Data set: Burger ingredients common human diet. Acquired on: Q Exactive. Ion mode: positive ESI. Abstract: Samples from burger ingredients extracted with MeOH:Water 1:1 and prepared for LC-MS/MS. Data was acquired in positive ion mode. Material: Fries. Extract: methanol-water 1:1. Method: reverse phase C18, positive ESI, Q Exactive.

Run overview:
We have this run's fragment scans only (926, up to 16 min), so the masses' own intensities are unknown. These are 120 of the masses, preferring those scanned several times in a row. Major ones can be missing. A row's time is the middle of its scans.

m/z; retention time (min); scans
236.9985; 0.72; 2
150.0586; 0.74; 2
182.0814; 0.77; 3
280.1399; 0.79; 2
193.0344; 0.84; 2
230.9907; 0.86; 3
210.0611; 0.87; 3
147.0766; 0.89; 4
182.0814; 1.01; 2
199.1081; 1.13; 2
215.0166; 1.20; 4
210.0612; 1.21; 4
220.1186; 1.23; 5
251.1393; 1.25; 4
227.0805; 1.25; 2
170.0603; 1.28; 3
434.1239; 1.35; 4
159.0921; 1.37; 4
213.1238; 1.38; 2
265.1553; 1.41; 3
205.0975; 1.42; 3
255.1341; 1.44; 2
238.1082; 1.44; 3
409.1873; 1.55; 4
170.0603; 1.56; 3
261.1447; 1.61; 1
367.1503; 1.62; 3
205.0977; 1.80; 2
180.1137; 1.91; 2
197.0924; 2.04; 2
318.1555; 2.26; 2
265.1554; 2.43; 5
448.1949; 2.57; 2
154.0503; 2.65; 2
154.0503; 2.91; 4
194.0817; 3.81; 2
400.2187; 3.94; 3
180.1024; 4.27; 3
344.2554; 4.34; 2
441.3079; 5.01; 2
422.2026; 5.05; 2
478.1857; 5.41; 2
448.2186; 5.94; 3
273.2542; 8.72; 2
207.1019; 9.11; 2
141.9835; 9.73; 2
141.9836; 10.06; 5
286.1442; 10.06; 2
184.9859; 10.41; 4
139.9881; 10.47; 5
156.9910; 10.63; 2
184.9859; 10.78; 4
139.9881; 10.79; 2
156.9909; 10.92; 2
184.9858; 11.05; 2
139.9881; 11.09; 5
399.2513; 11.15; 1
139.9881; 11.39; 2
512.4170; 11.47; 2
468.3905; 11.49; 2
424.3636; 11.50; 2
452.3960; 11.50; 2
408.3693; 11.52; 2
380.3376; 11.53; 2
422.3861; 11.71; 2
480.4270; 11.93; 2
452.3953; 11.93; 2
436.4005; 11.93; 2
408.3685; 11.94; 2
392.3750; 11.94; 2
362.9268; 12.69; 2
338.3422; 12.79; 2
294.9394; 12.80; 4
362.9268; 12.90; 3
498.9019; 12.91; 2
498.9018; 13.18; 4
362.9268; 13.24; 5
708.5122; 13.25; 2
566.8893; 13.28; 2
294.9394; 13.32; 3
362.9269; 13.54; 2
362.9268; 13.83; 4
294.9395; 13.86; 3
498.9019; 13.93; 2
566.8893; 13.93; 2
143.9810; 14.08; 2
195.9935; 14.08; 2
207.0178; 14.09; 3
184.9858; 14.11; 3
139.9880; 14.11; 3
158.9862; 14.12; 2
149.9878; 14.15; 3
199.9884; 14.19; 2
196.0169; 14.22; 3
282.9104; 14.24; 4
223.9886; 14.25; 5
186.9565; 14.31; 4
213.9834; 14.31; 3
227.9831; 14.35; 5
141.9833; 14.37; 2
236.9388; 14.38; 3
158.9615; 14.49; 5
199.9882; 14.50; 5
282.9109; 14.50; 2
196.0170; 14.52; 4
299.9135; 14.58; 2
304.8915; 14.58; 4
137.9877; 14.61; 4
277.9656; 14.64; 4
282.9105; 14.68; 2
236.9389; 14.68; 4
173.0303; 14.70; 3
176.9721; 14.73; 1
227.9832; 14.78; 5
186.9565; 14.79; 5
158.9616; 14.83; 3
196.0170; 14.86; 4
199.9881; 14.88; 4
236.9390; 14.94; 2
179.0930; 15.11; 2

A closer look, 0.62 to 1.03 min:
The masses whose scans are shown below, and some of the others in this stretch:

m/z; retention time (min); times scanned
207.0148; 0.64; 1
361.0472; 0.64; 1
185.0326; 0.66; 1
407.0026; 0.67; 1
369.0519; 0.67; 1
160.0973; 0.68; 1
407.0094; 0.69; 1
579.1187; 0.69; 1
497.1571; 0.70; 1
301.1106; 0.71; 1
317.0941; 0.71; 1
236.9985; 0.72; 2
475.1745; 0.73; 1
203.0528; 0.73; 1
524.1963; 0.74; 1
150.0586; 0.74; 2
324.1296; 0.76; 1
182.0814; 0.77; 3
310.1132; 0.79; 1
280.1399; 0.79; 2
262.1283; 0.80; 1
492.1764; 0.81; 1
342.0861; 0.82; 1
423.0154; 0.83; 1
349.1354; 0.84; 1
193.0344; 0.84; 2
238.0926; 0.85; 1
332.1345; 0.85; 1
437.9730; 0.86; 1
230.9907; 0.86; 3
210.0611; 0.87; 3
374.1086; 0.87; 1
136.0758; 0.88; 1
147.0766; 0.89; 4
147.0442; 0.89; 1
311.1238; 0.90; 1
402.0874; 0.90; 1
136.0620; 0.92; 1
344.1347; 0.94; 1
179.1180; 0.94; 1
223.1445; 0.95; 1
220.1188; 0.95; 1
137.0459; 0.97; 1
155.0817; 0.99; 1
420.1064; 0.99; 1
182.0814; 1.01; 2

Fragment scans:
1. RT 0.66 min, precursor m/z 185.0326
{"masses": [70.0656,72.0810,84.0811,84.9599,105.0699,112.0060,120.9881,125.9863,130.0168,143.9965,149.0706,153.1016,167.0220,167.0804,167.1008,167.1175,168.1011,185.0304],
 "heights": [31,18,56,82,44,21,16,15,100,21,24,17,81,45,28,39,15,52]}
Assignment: The ion is C5H10KN2O3+. Another ion of the same compound would help confirm this.

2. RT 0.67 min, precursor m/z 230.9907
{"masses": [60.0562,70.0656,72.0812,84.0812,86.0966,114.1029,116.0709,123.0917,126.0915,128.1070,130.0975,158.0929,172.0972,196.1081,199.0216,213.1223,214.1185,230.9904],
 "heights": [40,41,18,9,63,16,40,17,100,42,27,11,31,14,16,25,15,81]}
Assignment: Formula: undetermined. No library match.

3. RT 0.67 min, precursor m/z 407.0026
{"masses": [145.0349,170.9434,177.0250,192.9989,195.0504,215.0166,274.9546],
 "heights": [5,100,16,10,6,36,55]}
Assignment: Tentative formulas, best first: C18H13Cl2N2O3S+ 0.13. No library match.

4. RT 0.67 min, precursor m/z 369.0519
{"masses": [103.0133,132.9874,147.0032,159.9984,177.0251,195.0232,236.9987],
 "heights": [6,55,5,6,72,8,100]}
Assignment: Tentative formulas, best first: C16H12F3N2O3S+ 0.08. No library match.

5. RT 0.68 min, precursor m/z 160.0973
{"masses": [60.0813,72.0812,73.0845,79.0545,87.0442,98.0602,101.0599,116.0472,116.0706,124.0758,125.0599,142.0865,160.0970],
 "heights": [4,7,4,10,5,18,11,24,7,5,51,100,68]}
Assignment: The ion is C7H14NO3+.
Assigned peaks: 60.0813: C3H10N+; 72.0812: C4H10N+ (C3H4O3 lost); 79.0545: C6H7+; 87.0442: C4H7O2+ (C3H7NO lost); 98.0602: C5H8NO+ (C2H6O2 lost); 101.0599: C5H9O2+ (C2H5NO lost); 116.0706: C5H10NO2+ (C2H4O lost); 124.0758: C7H10NO+ (2 H2O lost); 125.0599: C7H9O2+ (H2O + NH3 lost); 142.0865: C7H12NO2+ (H2O lost); 160.0970: C7H14NO3+ (precursor)

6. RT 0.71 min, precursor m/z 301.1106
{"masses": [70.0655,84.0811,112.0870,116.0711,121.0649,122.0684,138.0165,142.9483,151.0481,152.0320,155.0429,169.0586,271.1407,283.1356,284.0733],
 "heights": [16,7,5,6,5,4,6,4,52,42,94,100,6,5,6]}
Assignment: Low-mass fragments fit 116.0711 C5H10NO2+, 112.0870 C5H10N3+, 84.0811 C5H10N+, 70.0655 C4H8N+. Formula: undetermined. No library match.

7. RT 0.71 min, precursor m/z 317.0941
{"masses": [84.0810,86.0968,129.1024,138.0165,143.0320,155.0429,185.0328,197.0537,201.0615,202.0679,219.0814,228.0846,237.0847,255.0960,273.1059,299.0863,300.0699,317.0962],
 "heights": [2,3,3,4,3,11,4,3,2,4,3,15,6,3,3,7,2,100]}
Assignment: Likely formula C10H18N2O8 ([M+Na]+, ion C10H18N2NaO8+).
Assigned peaks: 84.0810: C5H10N+; 86.0968: C5H12N+; 129.1024: C6H13N2O+; 138.0165: C4H5NNaO3+; 143.0320: C4H8NaO4+; 155.0429: C4H8N2NaO3+; 197.0537: C6H10N2NaO4+; 201.0615: C5H13O8+; 228.0846: C8H15NNaO5+ (C2H3NO3 lost); 237.0847: C9H14N2NaO4+ (CH4O4 lost); 255.0960: C9H16N2NaO5+ (CH2O3 lost); 273.1059: C9H18N2NaO6+ (CO2 lost); 299.0863: C10H16N2NaO7+ (H2O lost); 300.0699: C10H15NNaO8+ (NH3 lost); 317.0962: C10H18N2NaO8+ (precursor)
Ranked candidates for C10H18N2O8 [M+Na]+: 0.08 NC(=O)CC(NC(C=O)C(O)C(O)C(O)CO)C(=O)O (in silico); 0.07 NC(=O)CC(NC1OC(CO)C(O)C(O)C1O)C(=O)O; 0.05 NC(=O)CC(NCC1(O)OCC(O)C(O)C1O)C(=O)O; 0.04 NC(=O)CC(NC1C(O)OC(CO)C(O)C1O)C(=O)O (in silico); 0.76 something else

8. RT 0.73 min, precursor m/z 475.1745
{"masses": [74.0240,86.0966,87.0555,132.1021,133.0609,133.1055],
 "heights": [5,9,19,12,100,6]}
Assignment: Tentative formulas, best first: C19H28N6NaO5S+ 0.66. Top candidate: [M+Na]+ of C19H28N6O5S. Under C19H28N6NaO5S+: fragment formulas: 133.0609 C4H9N2O3+, 132.1021 C6H14NO2+, 87.0555 C3H7N2O+, 86.0966 C5H12N+, 74.0240 C2H4NO2+. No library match.

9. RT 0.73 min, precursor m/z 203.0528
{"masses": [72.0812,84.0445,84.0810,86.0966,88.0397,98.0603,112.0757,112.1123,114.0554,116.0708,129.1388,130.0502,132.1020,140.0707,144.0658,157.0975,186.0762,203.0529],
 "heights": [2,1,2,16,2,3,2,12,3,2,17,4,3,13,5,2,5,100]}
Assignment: Low-mass fragments fit 130.0502 C5H8NO3+, 98.0603 C5H8NO+, 84.0445 C4H6NO+. Formula: undetermined. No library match.

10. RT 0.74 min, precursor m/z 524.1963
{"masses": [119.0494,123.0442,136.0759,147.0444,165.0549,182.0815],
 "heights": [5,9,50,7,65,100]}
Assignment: Low-mass fragments fit 136.0759 C8H10NO+, 123.0442 C7H7O2+. Tentative formulas, best first: C21H34NO14+ 0.47; C19H35NNaO14+ 0.21; C25H34NO9S+ 0.15. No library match.

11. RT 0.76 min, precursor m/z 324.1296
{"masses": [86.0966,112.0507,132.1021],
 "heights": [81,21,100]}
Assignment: Tentative composition C12H22NO9+. Another ion of the same compound would help confirm this.
Assigned peaks: 86.0966: C5H12N+; 132.1021: C6H14NO2+

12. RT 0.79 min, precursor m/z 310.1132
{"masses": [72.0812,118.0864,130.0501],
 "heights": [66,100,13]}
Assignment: Likely formula C11H19NO9 ([M+H]+, ion C11H20NO9+). Class: Carboxylic acids and derivatives.
Assigned peaks: 72.0812: C4H10N+; 118.0864: C5H12NO2+; 130.0501: C5H8NO3+
Ranked candidates for C11H19NO9 [M+H]+: 0.16 CC(C)C(NC(=O)C(O)C(O)C(O)C(O)C(=O)O)C(=O)O (in silico); 0.84 something else

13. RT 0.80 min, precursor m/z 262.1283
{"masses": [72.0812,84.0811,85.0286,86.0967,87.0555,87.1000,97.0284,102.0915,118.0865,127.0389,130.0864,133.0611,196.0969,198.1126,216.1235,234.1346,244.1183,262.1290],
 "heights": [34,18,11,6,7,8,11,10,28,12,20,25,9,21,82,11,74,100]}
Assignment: The ion is C11H20NO6+. Class: Carboxylic acids and derivatives.
Assigned peaks: 72.0812: C4H10N+; 84.0811: C5H10N+; 85.0286: C4H5O2+; 86.0967: C5H12N+; 97.0284: C5H5O2+; 102.0915: C5H12NO+; 118.0865: C5H12NO2+; 127.0389: C6H7O3+; 130.0864: C6H12NO2+; 196.0969: C10H14NO3+; 198.1126: C10H16NO3+ (CH2O2 + H2O lost); 216.1235: C10H18NO4+ (CH2O2 lost); 234.1346: C10H20NO5+ (CO lost); 244.1183: C11H18NO5+ (H2O lost); 262.1290: C11H20NO6+ (precursor)

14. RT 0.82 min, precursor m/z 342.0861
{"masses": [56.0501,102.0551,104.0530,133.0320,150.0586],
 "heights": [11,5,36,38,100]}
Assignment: Likely formula C11H19NO9S ([M+H]+, ion C11H20NO9S+). Class: Carboxylic acids and derivatives.
Assigned peaks: 56.0501: C3H6N+; 102.0551: C4H8NO2+; 104.0530: C4H10NS+; 133.0320: C5H9O2S+; 150.0586: C5H12NO2S+

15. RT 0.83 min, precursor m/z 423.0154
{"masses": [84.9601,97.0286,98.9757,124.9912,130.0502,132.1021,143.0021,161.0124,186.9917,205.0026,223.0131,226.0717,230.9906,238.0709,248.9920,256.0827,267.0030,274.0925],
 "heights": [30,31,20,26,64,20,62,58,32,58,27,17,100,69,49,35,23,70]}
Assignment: Low-mass fragments fit 132.1021 C6H14NO2+, 130.0502 C5H8NO3+, 97.0286 C5H5O2+. Formula: undetermined. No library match.

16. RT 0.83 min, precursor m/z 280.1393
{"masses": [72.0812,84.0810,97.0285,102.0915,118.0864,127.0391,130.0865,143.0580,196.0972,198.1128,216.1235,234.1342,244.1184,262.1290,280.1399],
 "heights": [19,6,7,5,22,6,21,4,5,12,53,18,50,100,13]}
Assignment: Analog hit: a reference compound | CC(C)CC(NC(C=O)C(O)C(O)C(O)CO)C(=O)O | [M+H]+ | delta -14.0157 | -CH2. Formula C11H21NO7, [M+H]+. Probably one CH2 fewer (demethylated form or lower homolog); the site is not known. The formula is firmer than the structure.
Assigned peaks: 72.0812: C4H10N+; 97.0285: C5H5O2+; 118.0864: C5H12NO2+; 127.0391: C6H7O3+; 196.0972: C10H14NO3+; 198.1128: C10H16NO3+; 216.1235: C10H18NO4+ (CH2O2 + H2O lost); 234.1342: C10H20NO5+ (CH2O2 lost); 244.1184: C11H18NO5+ (2 H2O lost); 262.1290: C11H20NO6+ (H2O lost); 280.1399: C11H22NO7+ (precursor)

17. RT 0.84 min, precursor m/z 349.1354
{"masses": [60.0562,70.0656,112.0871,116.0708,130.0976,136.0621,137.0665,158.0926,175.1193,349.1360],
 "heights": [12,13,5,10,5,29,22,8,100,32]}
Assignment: Likely formula C12H20N4O8 ([M+H]+, ion C12H21N4O8+). Class: Carboxylic acids and derivatives.
Assigned peaks: 70.0656: C4H8N+; 112.0871: C5H10N3+; 116.0708: C5H10NO2+; 130.0976: C5H12N3O+; 158.0926: C6H12N3O2+; 175.1193: C6H15N4O2+; 349.1360: C12H21N4O8+ (precursor)
Ranked candidates for C12H20N4O8 [M+H]+: 0.17 NC(N)=NCCCC(N)C(=O)OC(=O)CC(O)(CC(=O)O)C(=O)O; 0.06 NC(N)=NCCCC(N)C(=O)OC(CC(=O)O)(CC(=O)O)C(=O)O; 0.05 N2-(2-Carboxymethyl-2-hydroxysuccinoyl)arginine, COC(=O)C(O)(CC(=O)O)C(=O)NC(CCCNC(=N)N)C(=O)O; 0.72 something else

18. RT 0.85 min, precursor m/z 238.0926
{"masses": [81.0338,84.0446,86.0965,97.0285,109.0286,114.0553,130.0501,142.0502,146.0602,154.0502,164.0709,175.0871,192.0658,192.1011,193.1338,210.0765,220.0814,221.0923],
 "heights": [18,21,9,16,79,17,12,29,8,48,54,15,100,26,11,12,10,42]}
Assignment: Tentative composition C8H16NO7+.

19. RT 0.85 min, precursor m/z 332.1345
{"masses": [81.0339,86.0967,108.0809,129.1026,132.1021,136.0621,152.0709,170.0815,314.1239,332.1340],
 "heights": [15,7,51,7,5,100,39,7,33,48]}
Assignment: The ion is C14H22NO8+.
Assigned peaks: 81.0339: C5H5O+; 86.0967: C5H12N+; 108.0809: C7H10N+; 132.1021: C6H14NO2+; 152.0709: C8H10NO2+; 170.0815: C8H12NO3+; 314.1239: C14H20NO7+ (H2O lost); 332.1340: C14H22NO8+ (precursor)

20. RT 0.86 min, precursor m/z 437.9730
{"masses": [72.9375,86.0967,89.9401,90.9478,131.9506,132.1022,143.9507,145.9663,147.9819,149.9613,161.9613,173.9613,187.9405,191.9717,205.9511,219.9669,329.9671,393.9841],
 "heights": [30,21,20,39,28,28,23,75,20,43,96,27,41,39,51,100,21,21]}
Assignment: Likely inorganic or metal-containing ion.

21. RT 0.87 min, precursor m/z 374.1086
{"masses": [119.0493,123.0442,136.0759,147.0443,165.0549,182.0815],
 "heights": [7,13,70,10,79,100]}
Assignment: The ion is best explained as C15H20NO10+.
Assigned peaks: 119.0493: C8H7O+; 123.0442: C7H7O2+; 147.0443: C9H7O2+; 165.0549: C9H9O3+; 182.0815: C9H12NO3+

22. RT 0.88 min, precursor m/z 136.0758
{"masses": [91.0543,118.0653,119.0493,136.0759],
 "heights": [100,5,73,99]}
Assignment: The ion is C8H10NO+. May be an in-source fragment.
Assigned peaks: 91.0543: C7H7+ (CH3NO lost); 118.0653: C8H8N+ (H2O lost); 119.0493: C8H7O+ (NH3 lost); 136.0759: C8H10NO+ (precursor)

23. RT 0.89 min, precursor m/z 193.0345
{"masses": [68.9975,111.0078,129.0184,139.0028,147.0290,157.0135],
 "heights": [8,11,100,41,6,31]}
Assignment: C6H8O7, seen as [M+H]+. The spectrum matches Citric acid, O=C(O)CC(O)(CC(=O)O)C(=O)O (MSI level 2). Class: Organic acids and derivatives / Carboxylic acids and derivatives.
Assigned peaks: 68.9975: C3HO2+; 111.0078: C5H3O3+; 129.0184: C5H5O4+ (CH2O2 + H2O lost); 147.0290: C5H7O5+ (CH2O2 lost); 157.0135: C6H5O5+ (2 H2O lost)

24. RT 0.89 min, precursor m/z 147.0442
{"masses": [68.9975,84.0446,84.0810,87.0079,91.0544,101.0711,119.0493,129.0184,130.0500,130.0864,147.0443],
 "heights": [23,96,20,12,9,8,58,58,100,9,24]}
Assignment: Precursor loses CO to 119.0493, C6H6 to 68.9975. Low-mass fragments fit 91.0544 C7H7+, 84.0810 C5H10N+, 84.0446 C4H6NO+. Formula: undetermined. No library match.

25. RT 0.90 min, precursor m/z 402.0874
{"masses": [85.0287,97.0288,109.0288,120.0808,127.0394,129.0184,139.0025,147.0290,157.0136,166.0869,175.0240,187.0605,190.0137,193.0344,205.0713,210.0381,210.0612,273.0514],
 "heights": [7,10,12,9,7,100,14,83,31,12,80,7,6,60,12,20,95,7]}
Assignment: Elutes with scan 23, and together they fit one molecule, C6H8O7, as [M+H]+ there and [2M+NH4]+ here. That would make the ion C12H20NO14+.
Assigned peaks: 85.0287: C4H5O2+; 97.0288: C5H5O2+; 109.0288: C6H5O2+; 127.0394: C6H7O3+; 129.0184: C5H5O4+; 147.0290: C5H7O5+; 157.0136: C6H5O5+; 166.0869: C9H12NO2+; 175.0240: C6H7O6+; 187.0605: C8H11O5+; 193.0344: C6H9O7+; 205.0713: C8H13O6+; 210.0612: C6H12NO7+

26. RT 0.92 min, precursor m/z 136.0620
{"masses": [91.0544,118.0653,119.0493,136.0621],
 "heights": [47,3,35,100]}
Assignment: The ion is C5H6N5+.

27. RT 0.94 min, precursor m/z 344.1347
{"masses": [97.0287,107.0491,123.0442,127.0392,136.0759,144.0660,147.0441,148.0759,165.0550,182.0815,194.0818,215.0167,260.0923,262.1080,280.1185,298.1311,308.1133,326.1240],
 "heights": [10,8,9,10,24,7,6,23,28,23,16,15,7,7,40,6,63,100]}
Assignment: Likely formula C15H21NO8 ([M+H]+, ion C15H22NO8+). Class: Carboxylic acids and derivatives.
Assigned peaks: 97.0287: C5H5O2+; 107.0491: C7H7O+; 123.0442: C7H7O2+; 127.0392: C6H7O3+; 136.0759: C8H10NO+; 144.0660: C6H10NO3+; 147.0441: C9H7O2+; 148.0759: C9H10NO+; 165.0550: C9H9O3+; 182.0815: C9H12NO3+; 194.0818: C10H12NO3+; 260.0923: C14H14NO4+; 262.1080: C14H16NO4+; 280.1185: C14H18NO5+ (CH2O2 + H2O lost); 308.1133: C15H18NO6+ (2 H2O lost); 326.1240: C15H20NO7+ (H2O lost)
Ranked candidates for C15H21NO8 [M+H]+: 0.18 N-(1-deoxy-fructopyranos-1-yl)-tyrosine betaine, O=C(O)C(Cc1ccc(O)cc1)NCC1(O)OCC(O)C(O)C1O; 0.17 N-Fructosyl tyrosine, O=C(O)C(Cc1ccc(O)cc1)NCC1(O)OC(CO)C(O)C1O; 0.03 O=C(O)C(Cc1ccc(O)cc1)NCC(=O)C(O)C(O)C(O)CO; 0.62 something else

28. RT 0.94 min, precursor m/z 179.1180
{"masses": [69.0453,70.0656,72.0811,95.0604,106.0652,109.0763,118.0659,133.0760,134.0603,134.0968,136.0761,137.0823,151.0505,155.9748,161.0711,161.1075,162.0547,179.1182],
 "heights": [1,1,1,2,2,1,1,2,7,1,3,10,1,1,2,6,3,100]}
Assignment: Tentative composition C10H15N2O+.
Assigned peaks: 69.0453: C3H5N2+; 70.0656: C4H8N+; 72.0811: C4H10N+; 95.0604: C5H7N2+ (C5H8O lost); 106.0652: C7H8N+ (C3H7NO lost); 109.0763: C6H9N2+ (C4H6O lost); 118.0659: C8H8N+ (C2H7NO lost); 133.0760: C8H9N2+ (C2H6O lost); 134.0603: C8H8NO+ (C2H7N lost); 134.0968: C9H12N+ (CH3NO lost); 136.0761: C8H10NO+ (C2H5N lost); 161.1075: C10H13N2+ (H2O lost); 179.1182: C10H15N2O+ (precursor)

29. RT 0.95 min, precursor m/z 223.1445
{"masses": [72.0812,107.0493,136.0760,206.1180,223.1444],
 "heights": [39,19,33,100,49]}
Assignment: The ion is C12H19N2O2+. Class: Benzene and substituted derivatives.
Assigned peaks: 72.0812: C4H10N+; 107.0493: C7H7O+; 136.0760: C8H10NO+ (C4H9NO lost); 206.1180: C12H16NO2+ (NH3 lost); 223.1444: C12H19N2O2+ (precursor)

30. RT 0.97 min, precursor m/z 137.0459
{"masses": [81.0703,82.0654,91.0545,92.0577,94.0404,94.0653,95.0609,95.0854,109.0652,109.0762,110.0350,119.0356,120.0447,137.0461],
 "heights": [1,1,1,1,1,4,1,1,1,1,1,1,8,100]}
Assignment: Likely formula C5H4N4O ([M+H]+, ion C5H5N4O+).

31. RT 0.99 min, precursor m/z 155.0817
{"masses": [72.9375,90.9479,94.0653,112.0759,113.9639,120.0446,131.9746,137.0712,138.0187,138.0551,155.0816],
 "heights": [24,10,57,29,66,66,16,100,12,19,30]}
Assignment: Likely formula C7H10N2O2 ([M+H]+, ion C7H11N2O2+).
Assigned peaks: 94.0653: C6H8N+ (CH3NO2 lost); 112.0759: C6H10NO+ (HNCO lost); 120.0446: C7H6NO+ (H2O + NH3 lost); 137.0712: C7H9N2O+ (H2O lost); 138.0551: C7H8NO2+ (NH3 lost); 155.0816: C7H11N2O2+ (precursor)

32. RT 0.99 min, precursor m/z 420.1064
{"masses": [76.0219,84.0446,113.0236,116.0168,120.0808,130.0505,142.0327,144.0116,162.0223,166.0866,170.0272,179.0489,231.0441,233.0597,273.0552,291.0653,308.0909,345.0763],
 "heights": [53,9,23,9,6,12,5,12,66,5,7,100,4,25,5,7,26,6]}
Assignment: Likely formula C15H21N3O9S ([M+H]+, ion C15H22N3O9S+). Class: Carboxylic acids and derivatives.
Assigned peaks: 76.0219: C2H6NS+; 84.0446: C4H6NO+; 113.0236: C5H5O3+; 116.0168: C4H6NOS+; 120.0808: C8H10N+; 130.0505: C5H8NO3+; 142.0327: C6H8NOS+; 144.0116: C5H6NO2S+; 162.0223: C5H8NO3S+; 166.0866: C9H12NO2+; 170.0272: C7H8NO2S+; 231.0441: C8H11N2O4S+; 233.0597: C8H13N2O4S+; 273.0552: C10H13N2O5S+; 291.0653: C10H15N2O6S+; 308.0909: C10H18N3O6S+; 345.0763: C13H17N2O7S+ (C2H5NO2 lost)

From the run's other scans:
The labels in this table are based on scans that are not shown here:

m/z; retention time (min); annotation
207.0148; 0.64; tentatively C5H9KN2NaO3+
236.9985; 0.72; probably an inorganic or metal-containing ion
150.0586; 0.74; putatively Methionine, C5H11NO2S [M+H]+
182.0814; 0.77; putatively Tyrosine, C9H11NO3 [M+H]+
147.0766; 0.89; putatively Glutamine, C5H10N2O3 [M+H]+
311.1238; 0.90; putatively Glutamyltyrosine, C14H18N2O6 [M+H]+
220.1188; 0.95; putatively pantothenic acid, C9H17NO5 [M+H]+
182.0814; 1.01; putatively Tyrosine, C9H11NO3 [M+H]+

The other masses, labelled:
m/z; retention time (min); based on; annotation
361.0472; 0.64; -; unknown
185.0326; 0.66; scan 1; probably C5H10KN2O3+
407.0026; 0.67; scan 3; unknown
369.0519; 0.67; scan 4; unknown
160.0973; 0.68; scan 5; C7H14NO3+
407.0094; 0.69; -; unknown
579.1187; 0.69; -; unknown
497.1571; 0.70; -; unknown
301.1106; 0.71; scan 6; unknown
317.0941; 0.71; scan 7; probably C10H18N2O8 [M+Na]+
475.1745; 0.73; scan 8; unknown
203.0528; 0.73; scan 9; unknown
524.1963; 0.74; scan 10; unknown
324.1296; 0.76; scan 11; tentatively C12H22NO9+
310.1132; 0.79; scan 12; probably C11H19NO9 [M+H]+
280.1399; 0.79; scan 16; probably C11H21NO7 [M+H]+
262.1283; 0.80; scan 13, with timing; probably [M+H-H2O]+ of the molecule that gives 280.1399 (C11H21NO7)
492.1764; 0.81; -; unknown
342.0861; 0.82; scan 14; probably C11H19NO9S [M+H]+
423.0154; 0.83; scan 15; unknown
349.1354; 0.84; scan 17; probably C12H20N4O8 [M+H]+
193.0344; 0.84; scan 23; putatively Citric acid, C6H8O7 [M+H]+
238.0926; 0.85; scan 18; tentatively C8H16NO7+
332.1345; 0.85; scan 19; C14H22NO8+
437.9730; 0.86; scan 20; probably an inorganic or metal-containing ion
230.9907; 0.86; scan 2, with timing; probably [M+K]+ of the molecule that gives 193.0344 (putatively Citric acid)
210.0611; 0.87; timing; probably [M+NH4]+ of the molecule that gives 193.0344 (putatively Citric acid)
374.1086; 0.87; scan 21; C15H20NO10+
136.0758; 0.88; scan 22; C8H10NO+
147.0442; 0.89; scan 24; unknown
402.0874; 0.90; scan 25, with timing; probably [2M+NH4]+ of the molecule that gives 193.0344 (putatively Citric acid)
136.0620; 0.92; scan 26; probably C5H6N5+
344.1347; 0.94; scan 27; probably C15H21NO8 [M+H]+
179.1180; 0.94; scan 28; tentatively C10H15N2O+
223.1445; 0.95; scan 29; C12H19N2O2+
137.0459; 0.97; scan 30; probably C5H4N4O [M+H]+
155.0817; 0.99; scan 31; probably C7H10N2O2 [M+H]+
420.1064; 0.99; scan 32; probably C15H21N3O9S [M+H]+

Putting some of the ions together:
- At 0.79 min, 2 masses probably come from one molecule, C11H21NO7: 280.1399 [M+H]+ and 262.1283 [M+H-H2O]+.
- At 0.84 min, 4 masses probably come from one molecule, putatively Citric acid (C6H8O7): 193.0344 [M+H]+, 210.0611 [M+NH4]+, 230.9907 [M+K]+ and 402.0874 [2M+NH4]+.